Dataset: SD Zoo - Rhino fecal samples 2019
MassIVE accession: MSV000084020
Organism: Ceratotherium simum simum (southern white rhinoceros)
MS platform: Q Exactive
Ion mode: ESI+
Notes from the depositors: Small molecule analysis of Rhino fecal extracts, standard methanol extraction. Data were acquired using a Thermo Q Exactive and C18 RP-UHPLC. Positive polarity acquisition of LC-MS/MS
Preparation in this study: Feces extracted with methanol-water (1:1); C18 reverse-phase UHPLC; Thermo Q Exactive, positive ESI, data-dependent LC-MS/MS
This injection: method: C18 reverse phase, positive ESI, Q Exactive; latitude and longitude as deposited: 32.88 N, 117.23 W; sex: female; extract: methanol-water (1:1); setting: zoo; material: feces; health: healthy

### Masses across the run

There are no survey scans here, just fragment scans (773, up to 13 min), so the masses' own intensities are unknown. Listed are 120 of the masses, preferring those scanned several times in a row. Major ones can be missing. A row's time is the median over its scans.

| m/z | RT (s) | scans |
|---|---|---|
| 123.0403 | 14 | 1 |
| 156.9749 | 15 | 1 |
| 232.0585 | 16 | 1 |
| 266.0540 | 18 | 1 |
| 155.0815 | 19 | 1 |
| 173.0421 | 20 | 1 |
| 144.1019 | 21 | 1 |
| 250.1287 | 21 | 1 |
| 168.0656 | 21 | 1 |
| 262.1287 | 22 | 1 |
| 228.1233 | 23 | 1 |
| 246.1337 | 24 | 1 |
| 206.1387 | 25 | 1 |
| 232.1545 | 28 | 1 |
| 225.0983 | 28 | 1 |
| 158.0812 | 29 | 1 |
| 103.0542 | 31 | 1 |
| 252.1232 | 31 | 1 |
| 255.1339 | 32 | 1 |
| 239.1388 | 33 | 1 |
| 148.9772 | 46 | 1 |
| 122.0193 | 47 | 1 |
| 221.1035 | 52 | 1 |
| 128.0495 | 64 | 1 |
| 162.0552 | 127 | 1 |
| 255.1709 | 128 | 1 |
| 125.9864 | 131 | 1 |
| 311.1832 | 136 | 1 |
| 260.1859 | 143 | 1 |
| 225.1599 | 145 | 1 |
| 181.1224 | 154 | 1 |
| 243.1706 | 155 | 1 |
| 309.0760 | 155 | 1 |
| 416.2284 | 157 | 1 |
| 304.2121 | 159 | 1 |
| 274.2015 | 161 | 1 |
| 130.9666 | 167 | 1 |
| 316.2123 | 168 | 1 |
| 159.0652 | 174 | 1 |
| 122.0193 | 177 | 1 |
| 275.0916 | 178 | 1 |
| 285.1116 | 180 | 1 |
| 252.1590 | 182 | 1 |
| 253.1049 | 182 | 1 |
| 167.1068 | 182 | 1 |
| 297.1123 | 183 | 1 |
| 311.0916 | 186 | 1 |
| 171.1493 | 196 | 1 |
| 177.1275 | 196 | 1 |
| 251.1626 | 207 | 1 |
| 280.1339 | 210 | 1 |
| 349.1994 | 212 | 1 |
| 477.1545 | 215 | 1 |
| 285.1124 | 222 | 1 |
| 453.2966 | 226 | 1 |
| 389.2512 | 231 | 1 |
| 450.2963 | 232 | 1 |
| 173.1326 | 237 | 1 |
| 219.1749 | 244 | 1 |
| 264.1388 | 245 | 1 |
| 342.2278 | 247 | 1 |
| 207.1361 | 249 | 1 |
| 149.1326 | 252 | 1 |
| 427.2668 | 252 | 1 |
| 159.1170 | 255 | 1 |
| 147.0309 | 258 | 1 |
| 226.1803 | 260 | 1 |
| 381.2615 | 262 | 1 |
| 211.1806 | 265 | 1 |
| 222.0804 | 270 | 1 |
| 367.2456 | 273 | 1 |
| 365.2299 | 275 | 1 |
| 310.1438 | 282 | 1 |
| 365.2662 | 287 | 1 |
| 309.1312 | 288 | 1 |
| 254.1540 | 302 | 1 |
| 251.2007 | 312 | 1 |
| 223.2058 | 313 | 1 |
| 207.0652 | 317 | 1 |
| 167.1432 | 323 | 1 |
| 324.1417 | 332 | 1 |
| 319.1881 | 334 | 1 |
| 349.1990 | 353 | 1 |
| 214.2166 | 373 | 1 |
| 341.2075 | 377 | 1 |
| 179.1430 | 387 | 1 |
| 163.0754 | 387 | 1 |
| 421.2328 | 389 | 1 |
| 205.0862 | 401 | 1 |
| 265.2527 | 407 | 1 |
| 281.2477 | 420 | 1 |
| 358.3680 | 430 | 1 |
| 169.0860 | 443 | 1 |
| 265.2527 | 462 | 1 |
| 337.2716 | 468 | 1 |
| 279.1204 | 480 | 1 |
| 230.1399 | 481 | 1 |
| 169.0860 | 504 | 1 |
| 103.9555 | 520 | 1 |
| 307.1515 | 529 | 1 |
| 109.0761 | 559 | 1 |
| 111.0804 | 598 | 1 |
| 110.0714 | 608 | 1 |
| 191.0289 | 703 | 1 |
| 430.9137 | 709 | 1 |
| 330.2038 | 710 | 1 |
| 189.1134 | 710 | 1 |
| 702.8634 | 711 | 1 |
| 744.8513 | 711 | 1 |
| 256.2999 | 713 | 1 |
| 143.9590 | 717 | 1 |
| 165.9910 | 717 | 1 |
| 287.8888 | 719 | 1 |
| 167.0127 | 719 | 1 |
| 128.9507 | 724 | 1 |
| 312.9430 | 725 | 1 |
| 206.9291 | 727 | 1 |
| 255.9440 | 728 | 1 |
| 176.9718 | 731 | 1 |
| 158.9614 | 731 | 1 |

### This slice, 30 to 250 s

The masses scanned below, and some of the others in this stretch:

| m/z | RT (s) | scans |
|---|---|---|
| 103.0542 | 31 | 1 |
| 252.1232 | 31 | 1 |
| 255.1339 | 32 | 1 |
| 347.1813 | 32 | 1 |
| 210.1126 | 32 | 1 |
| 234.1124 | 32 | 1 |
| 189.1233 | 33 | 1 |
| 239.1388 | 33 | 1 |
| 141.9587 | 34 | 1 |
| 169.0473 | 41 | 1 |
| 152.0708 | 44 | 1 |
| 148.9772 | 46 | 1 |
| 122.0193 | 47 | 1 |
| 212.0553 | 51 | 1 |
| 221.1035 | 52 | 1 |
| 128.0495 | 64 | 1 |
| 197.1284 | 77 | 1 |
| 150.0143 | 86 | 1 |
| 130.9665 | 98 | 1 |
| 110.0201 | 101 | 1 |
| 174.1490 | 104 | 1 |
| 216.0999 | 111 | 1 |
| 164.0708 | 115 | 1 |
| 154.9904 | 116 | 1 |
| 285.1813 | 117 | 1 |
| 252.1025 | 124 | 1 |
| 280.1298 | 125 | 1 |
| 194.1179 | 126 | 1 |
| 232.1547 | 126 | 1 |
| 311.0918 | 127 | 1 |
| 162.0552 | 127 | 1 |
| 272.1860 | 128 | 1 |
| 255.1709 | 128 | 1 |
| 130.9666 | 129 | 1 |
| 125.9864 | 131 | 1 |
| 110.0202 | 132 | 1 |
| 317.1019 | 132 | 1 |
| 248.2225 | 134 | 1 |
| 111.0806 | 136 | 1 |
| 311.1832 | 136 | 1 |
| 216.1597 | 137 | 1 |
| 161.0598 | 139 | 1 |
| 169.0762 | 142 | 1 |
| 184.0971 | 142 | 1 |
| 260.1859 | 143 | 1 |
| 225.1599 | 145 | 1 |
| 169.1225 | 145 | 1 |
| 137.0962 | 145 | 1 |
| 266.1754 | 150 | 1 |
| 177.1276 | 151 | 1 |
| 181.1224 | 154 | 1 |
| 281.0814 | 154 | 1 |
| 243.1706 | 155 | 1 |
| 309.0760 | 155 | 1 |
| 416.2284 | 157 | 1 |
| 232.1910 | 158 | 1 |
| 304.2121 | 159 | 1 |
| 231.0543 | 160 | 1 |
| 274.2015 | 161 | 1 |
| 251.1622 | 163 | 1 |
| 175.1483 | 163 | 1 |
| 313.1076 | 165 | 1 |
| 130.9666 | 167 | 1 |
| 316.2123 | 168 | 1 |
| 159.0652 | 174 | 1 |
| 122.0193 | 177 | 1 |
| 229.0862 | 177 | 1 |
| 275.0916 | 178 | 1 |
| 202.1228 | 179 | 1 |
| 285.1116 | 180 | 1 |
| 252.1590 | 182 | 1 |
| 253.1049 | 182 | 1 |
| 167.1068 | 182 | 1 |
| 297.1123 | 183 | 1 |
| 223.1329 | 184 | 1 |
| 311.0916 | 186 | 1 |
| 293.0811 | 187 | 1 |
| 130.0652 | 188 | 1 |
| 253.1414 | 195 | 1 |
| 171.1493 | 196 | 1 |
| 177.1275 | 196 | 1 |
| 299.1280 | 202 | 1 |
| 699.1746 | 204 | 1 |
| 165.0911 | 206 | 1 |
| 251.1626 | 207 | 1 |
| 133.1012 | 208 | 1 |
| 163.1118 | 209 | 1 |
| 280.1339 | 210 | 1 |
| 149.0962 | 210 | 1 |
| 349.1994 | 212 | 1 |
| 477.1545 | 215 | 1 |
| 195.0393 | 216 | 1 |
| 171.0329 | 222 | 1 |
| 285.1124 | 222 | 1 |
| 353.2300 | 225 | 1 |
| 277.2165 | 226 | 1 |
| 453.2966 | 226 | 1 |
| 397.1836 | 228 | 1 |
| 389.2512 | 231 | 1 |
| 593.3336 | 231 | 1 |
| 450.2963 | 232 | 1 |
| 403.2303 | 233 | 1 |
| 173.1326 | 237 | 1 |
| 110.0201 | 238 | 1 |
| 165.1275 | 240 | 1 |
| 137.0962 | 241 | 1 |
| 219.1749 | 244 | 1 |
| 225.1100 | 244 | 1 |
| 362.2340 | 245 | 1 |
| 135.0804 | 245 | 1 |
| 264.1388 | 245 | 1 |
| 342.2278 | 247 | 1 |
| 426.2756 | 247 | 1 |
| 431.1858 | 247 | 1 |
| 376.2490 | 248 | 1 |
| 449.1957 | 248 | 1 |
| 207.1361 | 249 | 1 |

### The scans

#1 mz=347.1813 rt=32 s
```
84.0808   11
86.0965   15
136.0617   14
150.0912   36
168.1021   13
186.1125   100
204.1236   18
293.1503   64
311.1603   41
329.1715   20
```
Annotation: C15H27N2O7+; most likely C15H26N2O7 as [M+H]+. No structure assigned. Likely class: Carboxylic acids and derivatives.
Assigned peaks: m/z 329.1715 C15H25N2O6+ loss of H2O | m/z 311.1603 C15H23N2O5+ loss of 2 H2O | m/z 293.1503 C15H21N2O4+ loss of 3 H2O | m/z 204.1236 C9H18NO4+ loss of C6H9NO3 | m/z 186.1125 C9H16NO3+ loss of C6H11NO4 | m/z 168.1021 C9H14NO2+ loss of C6H13NO5 | m/z 150.0912 C9H12NO+ loss of C6H15NO6 | m/z 86.0965 C5H12N+ | m/z 84.0808 C5H10N+

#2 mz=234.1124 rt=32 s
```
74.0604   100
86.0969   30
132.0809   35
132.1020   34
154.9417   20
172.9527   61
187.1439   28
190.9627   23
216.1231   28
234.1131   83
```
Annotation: Best ion formula, uncertain: C13H16NO3+. Possibly formed in the source.

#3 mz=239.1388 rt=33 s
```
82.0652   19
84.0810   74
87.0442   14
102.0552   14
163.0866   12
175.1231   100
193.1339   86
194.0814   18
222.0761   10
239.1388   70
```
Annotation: Best ion formula, uncertain: C12H19N2O3+.
Assigned peaks: m/z 239.1388 C12H19N2O3+ precursor | m/z 194.0814 C10H12NO3+ loss of C2H7N | m/z 193.1339 C11H17N2O+ loss of CH2O2 | m/z 175.1231 C11H15N2+ loss of CH2O2 + H2O | m/z 163.0866 C9H11N2O+ loss of C3H8O2 | m/z 102.0552 C4H8NO2+ loss of C8H11NO | m/z 87.0442 C4H7O2+ loss of C8H12N2O | m/z 84.0810 C5H10N+ loss of C7H9NO3 | m/z 82.0652 C5H8N+ loss of C7H11NO3

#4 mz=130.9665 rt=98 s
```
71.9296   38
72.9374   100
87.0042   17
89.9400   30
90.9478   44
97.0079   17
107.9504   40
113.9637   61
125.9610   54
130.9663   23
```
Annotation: Reads as iron adduct ion (FeC2H5NO2+).

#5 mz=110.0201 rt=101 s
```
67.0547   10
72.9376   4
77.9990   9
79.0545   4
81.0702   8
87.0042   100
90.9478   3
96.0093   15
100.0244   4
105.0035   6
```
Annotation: Likely inorganic or metal-containing ion. A better scan would help confirm this.

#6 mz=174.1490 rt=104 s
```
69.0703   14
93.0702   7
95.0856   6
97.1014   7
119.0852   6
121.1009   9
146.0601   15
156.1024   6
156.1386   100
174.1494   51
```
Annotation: [M+H]+ of C9H19NO2; best candidate, uncertain: 9-aminononanoic acid, NCCCCCCCCC(=O)O.
Chance of each structure for C9H19NO2 [M+H]+: 9-aminononanoic acid, NCCCCCCCCC(=O)O 65% | something else 35%
Assigned peaks: m/z 174.1494 C9H20NO2+ precursor | m/z 156.1386 C9H18NO+ loss of H2O | m/z 121.1009 C9H13+ loss of 2 H2O + NH3 | m/z 97.1014 C7H13+ loss of C2H7NO2 | m/z 95.0856 C7H11+ | m/z 93.0702 C7H9+ | m/z 69.0703 C5H9+ loss of C4H11NO2

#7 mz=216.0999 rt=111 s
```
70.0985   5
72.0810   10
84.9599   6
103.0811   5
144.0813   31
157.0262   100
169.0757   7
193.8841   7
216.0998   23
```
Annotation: Best ion formula, uncertain: C11H15NNaO2+.
Chance of each structure for C11H15NO2 [M+Na]+: 2-phenyl-2-(trimethylazaniumyl)acetate, C[N+](C)(C)C(C(=O)[O-])c1ccccc1 10% | something else 90%
Assigned peaks: m/z 216.0998 C11H15NNaO2+ precursor | m/z 157.0262 C8H6NaO2+ loss of C3H9N | m/z 144.0813 C10H10N+ | m/z 72.0810 C4H10N+ loss of C7H5NaO2

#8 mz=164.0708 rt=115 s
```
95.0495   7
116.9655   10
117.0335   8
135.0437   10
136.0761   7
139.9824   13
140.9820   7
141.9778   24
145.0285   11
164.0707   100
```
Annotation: Best ion formula, uncertain: C9H10NO2+. A better scan would help confirm this.

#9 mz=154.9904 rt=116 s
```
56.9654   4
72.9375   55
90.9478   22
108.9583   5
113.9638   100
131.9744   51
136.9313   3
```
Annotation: Likely inorganic or metal-containing ion.

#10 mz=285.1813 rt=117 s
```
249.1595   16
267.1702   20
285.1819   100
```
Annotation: Best ion formula, uncertain: C14H25N2O4+. A better scan would help confirm this.
Chance of each structure for C14H24N2O4 [M+H]+: OCCN(CCO)c1ccccc1N(CCO)CCO 14% | CC(C)(C)CCc1nc2n(c1CO)CC(O)C(O)C2O 7% | something else 79%
Assigned peaks: m/z 285.1819 C14H25N2O4+ precursor | m/z 267.1702 C14H23N2O3+ loss of H2O | m/z 249.1595 C14H21N2O2+ loss of 2 H2O

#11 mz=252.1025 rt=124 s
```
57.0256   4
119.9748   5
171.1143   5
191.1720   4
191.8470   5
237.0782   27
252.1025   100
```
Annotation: Best ion formula, uncertain: C16H14NO2+. A better scan would help confirm this.
Assigned peaks: m/z 252.1025 C16H14NO2+ precursor | m/z 237.0782 C15H11NO2+•

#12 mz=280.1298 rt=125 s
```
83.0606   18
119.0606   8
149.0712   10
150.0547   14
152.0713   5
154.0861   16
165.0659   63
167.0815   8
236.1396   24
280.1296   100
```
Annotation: Mass differences fit CO2 to 236.1396. Low-mass fragments fit 167.0815 C8H11N2O2+, 154.0861 C8H12NO2+, 150.0547 C8H8NO2+, 119.0606 C7H7N2+, 83.0606 C4H7N2+. Tentative formulas, best first: C13H18N3O4+ 0.33.

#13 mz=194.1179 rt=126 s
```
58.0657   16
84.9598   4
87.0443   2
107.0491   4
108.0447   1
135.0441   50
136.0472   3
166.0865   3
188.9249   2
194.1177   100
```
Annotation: [M]+ of C11H16NO2; best candidate, uncertain: (4-carboxyphenyl)methyl-trimethylazanium, C[N+](C)(C)Cc1ccc(C(=O)O)cc1.
Chance of each structure for C11H16NO2 [M]+: (4-carboxyphenyl)methyl-trimethylazanium, C[N+](C)(C)Cc1ccc(C(=O)O)cc1 56% | (3-carboxyphenyl)methyl-trimethylazanium, C[N+](C)(C)Cc1cccc(C(=O)O)c1 6% | something else 38%
Assigned peaks: m/z 194.1177 C11H16NO2+ precursor | m/z 166.0865 C9H12NO2+ loss of C2H4 | m/z 135.0441 C8H7O2+ loss of C3H9N | m/z 107.0491 C7H7O+ loss of C4H9NO | m/z 58.0657 C3H8N+ loss of C8H8O2

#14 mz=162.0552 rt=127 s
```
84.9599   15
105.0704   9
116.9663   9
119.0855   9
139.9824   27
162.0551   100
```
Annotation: The ion is C9H8NO2+. A better scan would help confirm this.

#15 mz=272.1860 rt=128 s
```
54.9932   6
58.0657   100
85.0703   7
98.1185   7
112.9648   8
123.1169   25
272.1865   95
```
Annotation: Best ion formula, uncertain: C14H26NO4+.
Assigned peaks: m/z 272.1865 C14H26NO4+ precursor | m/z 123.1169 C9H15+ loss of C5H11NO4 | m/z 58.0657 C3H8N+

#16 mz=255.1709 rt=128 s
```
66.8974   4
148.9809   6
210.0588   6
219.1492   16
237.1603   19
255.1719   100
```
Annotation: Mass differences fit H2O to 237.1603, 2 H2O to 219.1492.

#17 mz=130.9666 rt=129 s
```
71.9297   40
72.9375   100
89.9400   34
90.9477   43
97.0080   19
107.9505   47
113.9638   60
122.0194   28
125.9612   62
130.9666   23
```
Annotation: Likely inorganic or metal-containing ion.

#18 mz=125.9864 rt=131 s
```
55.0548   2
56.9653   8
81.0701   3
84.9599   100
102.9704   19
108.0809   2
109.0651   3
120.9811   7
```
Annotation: Reads as calcium adduct ion (CaC3H4NO2+).

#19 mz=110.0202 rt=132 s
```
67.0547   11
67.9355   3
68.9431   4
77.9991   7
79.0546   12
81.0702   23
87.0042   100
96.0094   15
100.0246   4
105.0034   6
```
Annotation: Likely inorganic or metal-containing ion. A better scan would help confirm this.

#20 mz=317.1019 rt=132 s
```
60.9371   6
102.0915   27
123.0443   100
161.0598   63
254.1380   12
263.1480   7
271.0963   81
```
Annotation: C17H17O6+; most likely C17H16O6 as [M+H]+. No structure assigned.
Assigned peaks: m/z 271.0963 C16H15O4+ loss of CH2O2 | m/z 161.0598 C10H9O2+ loss of C7H8O4 | m/z 123.0443 C7H7O2+ loss of C10H10O4

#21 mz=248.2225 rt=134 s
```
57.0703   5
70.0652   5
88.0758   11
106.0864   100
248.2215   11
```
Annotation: C13H30NO3+; most likely C13H29NO3 as [M+H]+. No structure assigned.
Assigned peaks: m/z 248.2215 C13H30NO3+ precursor | m/z 106.0864 C4H12NO2+ loss of C9H18O | m/z 88.0758 C4H10NO+ loss of C9H20O2 | m/z 70.0652 C4H8N+ | m/z 57.0703 C4H9+ loss of C9H21NO3

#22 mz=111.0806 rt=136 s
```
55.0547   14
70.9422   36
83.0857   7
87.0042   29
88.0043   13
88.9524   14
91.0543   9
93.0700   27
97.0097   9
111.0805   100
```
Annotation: The ion is C7H11O+.

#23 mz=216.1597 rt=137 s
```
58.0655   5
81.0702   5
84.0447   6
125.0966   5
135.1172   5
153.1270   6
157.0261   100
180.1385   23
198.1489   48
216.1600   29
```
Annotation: Best ion formula, uncertain: C11H22NO3+.

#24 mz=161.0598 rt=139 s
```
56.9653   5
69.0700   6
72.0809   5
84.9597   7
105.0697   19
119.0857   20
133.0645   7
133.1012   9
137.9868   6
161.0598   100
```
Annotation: The ion is C10H9O2+.

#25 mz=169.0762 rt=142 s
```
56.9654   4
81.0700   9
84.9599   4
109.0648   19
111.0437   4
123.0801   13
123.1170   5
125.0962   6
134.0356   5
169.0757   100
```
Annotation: Low-mass fragments fit 81.0700 C6H9+.

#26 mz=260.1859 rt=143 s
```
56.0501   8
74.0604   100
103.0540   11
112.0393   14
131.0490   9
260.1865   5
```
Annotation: Best ion formula, uncertain: C13H26NO4+.
Assigned peaks: m/z 260.1865 C13H26NO4+ precursor | m/z 131.0490 C9H7O+ | m/z 112.0393 C5H6NO2+ | m/z 103.0540 C8H7+ | m/z 74.0604 C3H8NO+ loss of C10H18O3 | m/z 56.0501 C3H6N+

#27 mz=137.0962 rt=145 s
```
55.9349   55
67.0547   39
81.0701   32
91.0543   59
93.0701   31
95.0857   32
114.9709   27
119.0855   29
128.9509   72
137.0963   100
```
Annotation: The ion is C9H13O+.
Assigned peaks: m/z 137.0963 C9H13O+ precursor | m/z 119.0855 C9H11+ loss of H2O | m/z 95.0857 C7H11+ loss of C2H2O | m/z 93.0701 C7H9+ loss of C2H4O | m/z 91.0543 C7H7+ loss of C2H6O | m/z 81.0701 C6H9+ loss of C3H4O | m/z 67.0547 C5H7+ loss of C4H6O

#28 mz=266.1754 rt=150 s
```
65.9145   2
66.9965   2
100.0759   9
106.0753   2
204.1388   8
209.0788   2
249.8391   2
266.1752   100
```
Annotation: C15H24NO3+; most likely C15H23NO3 as [M+H]+. No structure assigned. A better scan would help confirm this.
Chance of each structure for C15H23NO3 [M+H]+: 1-(2,5-dimethylphenoxy)-3-morpholin-4-ylpropan-2-ol, Cc1ccc(C)c(OCC(O)CN2CCOCC2)c1 16% | something else 84%
Assigned peaks: m/z 266.1752 C15H24NO3+ precursor | m/z 204.1388 C13H18NO+ loss of C2H6O2 | m/z 100.0759 C5H10NO+ loss of C10H14O2

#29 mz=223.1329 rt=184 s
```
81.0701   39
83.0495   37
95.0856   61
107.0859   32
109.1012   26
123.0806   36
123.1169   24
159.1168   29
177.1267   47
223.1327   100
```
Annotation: The ion is C13H19O3+.
Assigned peaks: m/z 223.1327 C13H19O3+ precursor | m/z 177.1267 C12H17O+ loss of CH2O2 | m/z 159.1168 C12H15+ loss of CH2O2 + H2O | m/z 123.1169 C9H15+ loss of C4H4O3 | m/z 123.0806 C8H11O+ loss of C5H8O2 | m/z 109.1012 C8H13+ loss of C5H6O3 | m/z 107.0859 C8H11+ loss of C5H8O3 | m/z 95.0856 C7H11+ loss of C6H8O3 | m/z 83.0495 C5H7O+ loss of C8H12O2 | m/z 81.0701 C6H9+ loss of C7H10O3

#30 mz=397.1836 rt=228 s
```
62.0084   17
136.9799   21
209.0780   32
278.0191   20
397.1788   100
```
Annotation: The ion is C18H30NaO8+. A better scan would help confirm this.

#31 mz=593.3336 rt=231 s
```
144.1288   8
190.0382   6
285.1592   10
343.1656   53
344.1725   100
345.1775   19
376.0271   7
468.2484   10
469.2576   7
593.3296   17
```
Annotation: C33H45N4O6+; most likely C33H44N4O6 as [M+H]+. No structure assigned.
Chance of each structure for C33H44N4O6 [M+H]+: CCC1=C(C)C(Cc2[nH]c(C=C3N=C(CC4NC(=O)C(C)C4CC)C(C)=C3CCC(=O)O)c(CCC(=O)O)c2C)NC1=O (in silico) 16% | something else 84%
Assigned peaks: m/z 593.3296 C33H45N4O6+ precursor | m/z 468.2484 C26H34N3O5+ loss of C7H11NO | m/z 344.1725 C19H24N2O4+• | m/z 343.1656 C19H23N2O4+ | m/z 285.1592 C17H21N2O2+

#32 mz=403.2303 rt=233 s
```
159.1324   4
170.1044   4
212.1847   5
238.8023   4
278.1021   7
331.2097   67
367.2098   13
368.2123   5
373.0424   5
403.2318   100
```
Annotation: C18H36NaO8+; most likely C18H36O8 as [M+Na]+. No structure assigned. A better scan would help confirm this.
Chance of each structure for C18H36O8 [M+Na]+: CC(O)COC(C)COC(C)COC(C)COC(C)COCCC(=O)O 23% | CCC(C)COCCOCCOCCOCCOCCOCCC(=O)O 9% | something else 68%
Assigned peaks: m/z 403.2318 C18H36NaO8+ precursor | m/z 331.2097 C15H32NaO6+ loss of C3H4O2

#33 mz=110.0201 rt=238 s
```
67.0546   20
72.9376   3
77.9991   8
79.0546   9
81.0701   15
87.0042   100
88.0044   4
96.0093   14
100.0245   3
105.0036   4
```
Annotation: No annotation.

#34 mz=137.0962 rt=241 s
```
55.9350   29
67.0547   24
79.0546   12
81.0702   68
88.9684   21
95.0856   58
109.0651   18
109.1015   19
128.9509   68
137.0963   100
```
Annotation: The ion is C9H13O+.
Assigned peaks: m/z 137.0963 C9H13O+ precursor | m/z 109.1015 C8H13+ loss of CO | m/z 109.0651 C7H9O+ loss of C2H4 | m/z 95.0856 C7H11+ loss of C2H2O | m/z 81.0702 C6H9+ loss of C3H4O | m/z 79.0546 C6H7+ loss of C3H6O | m/z 67.0547 C5H7+ loss of C4H6O

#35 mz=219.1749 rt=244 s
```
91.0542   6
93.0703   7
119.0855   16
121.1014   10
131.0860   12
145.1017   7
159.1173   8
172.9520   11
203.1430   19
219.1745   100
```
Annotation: Best ion formula, uncertain: C15H23O+.
Assigned peaks: m/z 219.1745 C15H23O+ precursor | m/z 203.1430 C14H19O+ loss of CH4 | m/z 159.1173 C12H15+ loss of C3H8O | m/z 145.1017 C11H13+ loss of C4H10O | m/z 131.0860 C10H11+ loss of C5H12O | m/z 121.1014 C9H13+ loss of C6H10O | m/z 119.0855 C9H11+ loss of C6H12O | m/z 93.0703 C7H9+ loss of C8H14O | m/z 91.0542 C7H7+ loss of C8H16O

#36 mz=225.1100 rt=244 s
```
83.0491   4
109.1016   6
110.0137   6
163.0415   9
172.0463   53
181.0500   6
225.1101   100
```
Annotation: Best ion formula, uncertain: C10H18NaO4+. Another ion of the same compound would help confirm this.

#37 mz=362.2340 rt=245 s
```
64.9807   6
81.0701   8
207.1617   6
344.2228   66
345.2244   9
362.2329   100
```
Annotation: The ion is C21H32NO4+. A better scan would help confirm this.
Assigned peaks: m/z 362.2329 C21H32NO4+ precursor | m/z 344.2228 C21H30NO3+ loss of H2O | m/z 81.0701 C6H9+

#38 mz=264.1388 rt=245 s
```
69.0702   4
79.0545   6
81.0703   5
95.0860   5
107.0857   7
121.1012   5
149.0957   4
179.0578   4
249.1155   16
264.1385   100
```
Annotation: C18H18NO+; most likely C18H17NO as [M+H]+. No structure assigned. A better scan would help confirm this.
Assigned peaks: m/z 264.1385 C18H18NO+ precursor | m/z 249.1155 C17H15NO+• | m/z 149.0957 C10H13O+ loss of C8H5N | m/z 121.1012 C9H13+ loss of C9H5NO | m/z 107.0857 C8H11+ loss of C10H7NO | m/z 95.0860 C7H11+ loss of C11H7NO | m/z 81.0703 C6H9+ loss of C12H9NO | m/z 79.0545 C6H7+ loss of C12H11NO | m/z 69.0702 C5H9+ loss of C13H9NO

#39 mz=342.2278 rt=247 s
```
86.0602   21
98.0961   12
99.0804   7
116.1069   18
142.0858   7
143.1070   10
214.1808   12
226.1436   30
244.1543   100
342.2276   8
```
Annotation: Best ion formula, uncertain: C18H32NO5+.
Assigned peaks: m/z 342.2276 C18H32NO5+ precursor | m/z 244.1543 C12H22NO4+ loss of C6H10O | m/z 226.1436 C12H20NO3+ loss of C6H12O2 | m/z 214.1808 C12H24NO2+ loss of C6H8O3 | m/z 143.1070 C8H15O2+ loss of C10H17NO3 | m/z 142.0858 C7H12NO2+ | m/z 116.1069 C6H14NO+ | m/z 99.0804 C6H11O+ | m/z 98.0961 C6H12N+ | m/z 86.0602 C4H8NO+

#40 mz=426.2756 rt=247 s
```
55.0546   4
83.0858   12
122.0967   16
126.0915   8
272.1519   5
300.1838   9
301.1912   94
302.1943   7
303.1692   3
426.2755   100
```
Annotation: Best ion formula, uncertain: C25H36N3O3+.
Assigned peaks: m/z 426.2755 C25H36N3O3+ precursor | m/z 301.1912 C18H25N2O2+ loss of C7H11NO | m/z 126.0915 C7H12NO+ | m/z 122.0967 C8H12N+ | m/z 83.0858 C6H11+

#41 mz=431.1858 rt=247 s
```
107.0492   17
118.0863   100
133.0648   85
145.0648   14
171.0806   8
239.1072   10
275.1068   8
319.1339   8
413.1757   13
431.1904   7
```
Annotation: The ion is C27H27O5+. A better scan would help confirm this.
Assigned peaks: m/z 431.1904 C27H27O5+ precursor | m/z 413.1757 C27H25O4+ loss of H2O | m/z 319.1339 C21H19O3+ loss of C6H8O2 | m/z 275.1068 C19H15O2+ loss of C8H12O3 | m/z 239.1072 C16H15O2+ loss of C11H12O3 | m/z 171.0806 C12H11O+ | m/z 145.0648 C10H9O+ | m/z 133.0648 C9H9O+ | m/z 107.0492 C7H7O+

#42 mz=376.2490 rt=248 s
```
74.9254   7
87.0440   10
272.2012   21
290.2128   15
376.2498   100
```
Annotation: Best ion formula, uncertain: C22H34NO4+.
Assigned peaks: m/z 376.2498 C22H34NO4+ precursor | m/z 272.2012 C18H26NO+ loss of C4H8O3 | m/z 87.0440 C4H7O2+

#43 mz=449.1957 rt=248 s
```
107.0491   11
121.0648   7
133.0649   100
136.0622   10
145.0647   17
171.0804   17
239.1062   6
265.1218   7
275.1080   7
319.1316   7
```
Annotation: C27H29O6+; most likely C27H28O6 as [M+H]+. No structure assigned.
Assigned peaks: m/z 265.1218 C18H17O2+ loss of C9H12O4 | m/z 239.1062 C16H15O2+ | m/z 171.0804 C12H11O+ | m/z 145.0647 C10H9O+ | m/z 133.0649 C9H9O+ | m/z 121.0648 C8H9O+ | m/z 107.0491 C7H7O+

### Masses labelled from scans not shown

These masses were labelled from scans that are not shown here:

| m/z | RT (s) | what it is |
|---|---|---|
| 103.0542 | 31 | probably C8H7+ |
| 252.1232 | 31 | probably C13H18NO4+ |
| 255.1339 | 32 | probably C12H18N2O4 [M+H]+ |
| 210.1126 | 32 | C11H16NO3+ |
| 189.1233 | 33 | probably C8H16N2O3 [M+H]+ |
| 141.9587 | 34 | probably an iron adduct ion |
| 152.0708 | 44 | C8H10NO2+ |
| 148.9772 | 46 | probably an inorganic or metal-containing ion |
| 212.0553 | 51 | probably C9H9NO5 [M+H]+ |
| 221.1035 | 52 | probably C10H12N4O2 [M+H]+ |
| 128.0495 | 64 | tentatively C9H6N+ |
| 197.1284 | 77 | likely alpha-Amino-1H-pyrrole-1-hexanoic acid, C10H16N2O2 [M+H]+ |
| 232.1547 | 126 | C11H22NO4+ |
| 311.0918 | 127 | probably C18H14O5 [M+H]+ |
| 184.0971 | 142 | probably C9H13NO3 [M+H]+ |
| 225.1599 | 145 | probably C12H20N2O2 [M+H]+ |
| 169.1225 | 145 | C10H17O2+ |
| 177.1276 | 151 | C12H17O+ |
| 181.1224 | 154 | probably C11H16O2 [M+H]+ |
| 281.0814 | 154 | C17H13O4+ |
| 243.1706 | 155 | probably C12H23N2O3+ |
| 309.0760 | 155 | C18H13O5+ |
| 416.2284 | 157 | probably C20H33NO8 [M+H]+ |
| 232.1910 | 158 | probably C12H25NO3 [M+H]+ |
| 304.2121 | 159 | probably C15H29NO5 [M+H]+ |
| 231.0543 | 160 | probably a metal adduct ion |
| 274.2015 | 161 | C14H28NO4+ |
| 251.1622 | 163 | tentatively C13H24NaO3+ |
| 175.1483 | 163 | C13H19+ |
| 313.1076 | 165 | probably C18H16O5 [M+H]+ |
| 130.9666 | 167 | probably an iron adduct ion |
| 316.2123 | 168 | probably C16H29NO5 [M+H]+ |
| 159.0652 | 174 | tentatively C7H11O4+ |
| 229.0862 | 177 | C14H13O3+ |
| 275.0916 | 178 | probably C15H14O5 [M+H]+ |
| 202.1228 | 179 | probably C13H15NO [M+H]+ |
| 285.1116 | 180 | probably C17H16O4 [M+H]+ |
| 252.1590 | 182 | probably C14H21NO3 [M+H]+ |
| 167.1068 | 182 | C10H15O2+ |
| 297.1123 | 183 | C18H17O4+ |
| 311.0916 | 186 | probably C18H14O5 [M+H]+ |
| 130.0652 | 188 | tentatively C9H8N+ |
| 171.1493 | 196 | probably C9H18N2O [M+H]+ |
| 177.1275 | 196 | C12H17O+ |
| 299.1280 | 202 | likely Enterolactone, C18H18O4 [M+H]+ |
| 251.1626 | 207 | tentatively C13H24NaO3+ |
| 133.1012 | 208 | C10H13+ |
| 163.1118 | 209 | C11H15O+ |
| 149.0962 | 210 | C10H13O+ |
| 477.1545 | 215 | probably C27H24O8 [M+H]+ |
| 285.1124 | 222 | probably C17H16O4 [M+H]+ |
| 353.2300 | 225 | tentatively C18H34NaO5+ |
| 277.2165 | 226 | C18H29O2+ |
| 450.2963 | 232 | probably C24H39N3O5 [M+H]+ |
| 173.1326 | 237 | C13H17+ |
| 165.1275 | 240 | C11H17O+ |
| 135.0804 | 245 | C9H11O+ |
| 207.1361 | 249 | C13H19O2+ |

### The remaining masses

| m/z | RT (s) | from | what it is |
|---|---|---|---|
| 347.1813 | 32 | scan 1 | probably C15H26N2O7 [M+H]+ |
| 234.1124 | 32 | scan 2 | tentatively C13H16NO3+ |
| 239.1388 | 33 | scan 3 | tentatively C12H19N2O3+ |
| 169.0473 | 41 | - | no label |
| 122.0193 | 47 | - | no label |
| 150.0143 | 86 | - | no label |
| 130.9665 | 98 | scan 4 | probably an iron adduct ion |
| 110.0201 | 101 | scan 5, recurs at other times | probably an inorganic or metal-containing ion (perhaps background, or a peak's tail) |
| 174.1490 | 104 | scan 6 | tentatively 9-aminononanoic acid, C9H19NO2 [M+H]+ |
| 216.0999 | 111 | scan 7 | tentatively C11H15NNaO2+ |
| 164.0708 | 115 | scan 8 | tentatively C9H10NO2+ |
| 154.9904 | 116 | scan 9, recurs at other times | probably an inorganic or metal-containing ion (perhaps background, or a peak's tail) |
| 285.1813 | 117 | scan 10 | tentatively C14H25N2O4+ |
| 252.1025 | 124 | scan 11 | tentatively C16H14NO2+ |
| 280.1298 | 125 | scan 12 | no label |
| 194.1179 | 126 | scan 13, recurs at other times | tentatively (4-carboxyphenyl)methyl-trimethylazanium, C11H16NO2 [M]+, usually a lab contaminant (perhaps background, or a peak's tail) |
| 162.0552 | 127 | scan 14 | probably C9H8NO2+ |
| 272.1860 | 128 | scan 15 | tentatively C14H26NO4+ |
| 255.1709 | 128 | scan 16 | no label |
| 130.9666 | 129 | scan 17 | probably an inorganic or metal-containing ion |
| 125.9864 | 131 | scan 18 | probably a calcium adduct ion |
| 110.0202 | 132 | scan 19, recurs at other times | probably an inorganic or metal-containing ion (perhaps background, or a peak's tail) |
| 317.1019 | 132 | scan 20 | probably C17H16O6 [M+H]+ |
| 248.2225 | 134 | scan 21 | probably C13H29NO3 [M+H]+ |
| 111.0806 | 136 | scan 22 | probably C7H11O+ |
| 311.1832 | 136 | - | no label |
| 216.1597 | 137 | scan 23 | tentatively C11H22NO3+ |
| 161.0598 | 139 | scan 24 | probably C10H9O2+ |
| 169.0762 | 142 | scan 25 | no label |
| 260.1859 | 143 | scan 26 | tentatively C13H26NO4+ |
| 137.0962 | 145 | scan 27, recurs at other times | C9H13O+ (perhaps background, or a peak's tail) |
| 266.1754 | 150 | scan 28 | probably C15H23NO3 [M+H]+ |
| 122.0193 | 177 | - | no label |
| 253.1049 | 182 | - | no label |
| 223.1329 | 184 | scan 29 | C13H19O3+ |
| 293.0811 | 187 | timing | probably [M+H-H2O]+ of the molecule that gives 311.0916 (C18H14O5) |
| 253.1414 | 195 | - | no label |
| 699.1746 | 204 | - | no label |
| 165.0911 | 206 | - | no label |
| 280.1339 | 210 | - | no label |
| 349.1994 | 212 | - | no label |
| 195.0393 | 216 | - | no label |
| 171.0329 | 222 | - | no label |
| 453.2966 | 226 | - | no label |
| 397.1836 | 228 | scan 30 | probably C18H30NaO8+ |
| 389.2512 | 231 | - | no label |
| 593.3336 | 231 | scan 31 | probably C33H44N4O6 [M+H]+ |
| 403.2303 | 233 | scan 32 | probably C18H36O8 [M+Na]+ |
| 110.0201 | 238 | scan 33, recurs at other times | no label (perhaps background, or a peak's tail) |
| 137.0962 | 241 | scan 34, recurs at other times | C9H13O+ (perhaps background, or a peak's tail) |
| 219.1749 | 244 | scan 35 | tentatively C15H23O+ |
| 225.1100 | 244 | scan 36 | tentatively C10H18NaO4+ |
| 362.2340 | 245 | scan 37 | probably C21H32NO4+ |
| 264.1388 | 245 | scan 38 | probably C18H17NO [M+H]+ |
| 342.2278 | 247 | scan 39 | tentatively C18H32NO5+ |
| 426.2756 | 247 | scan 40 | tentatively C25H36N3O3+ |
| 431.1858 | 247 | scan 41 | probably C27H27O5+ |
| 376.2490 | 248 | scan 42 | tentatively C22H34NO4+ |
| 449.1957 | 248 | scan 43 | probably C27H28O6 [M+H]+ |

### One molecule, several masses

- At 186 s, 2 masses probably come from one molecule, C18H14O5: 311.0916 [M+H]+ and 293.0811 [M+H-H2O]+.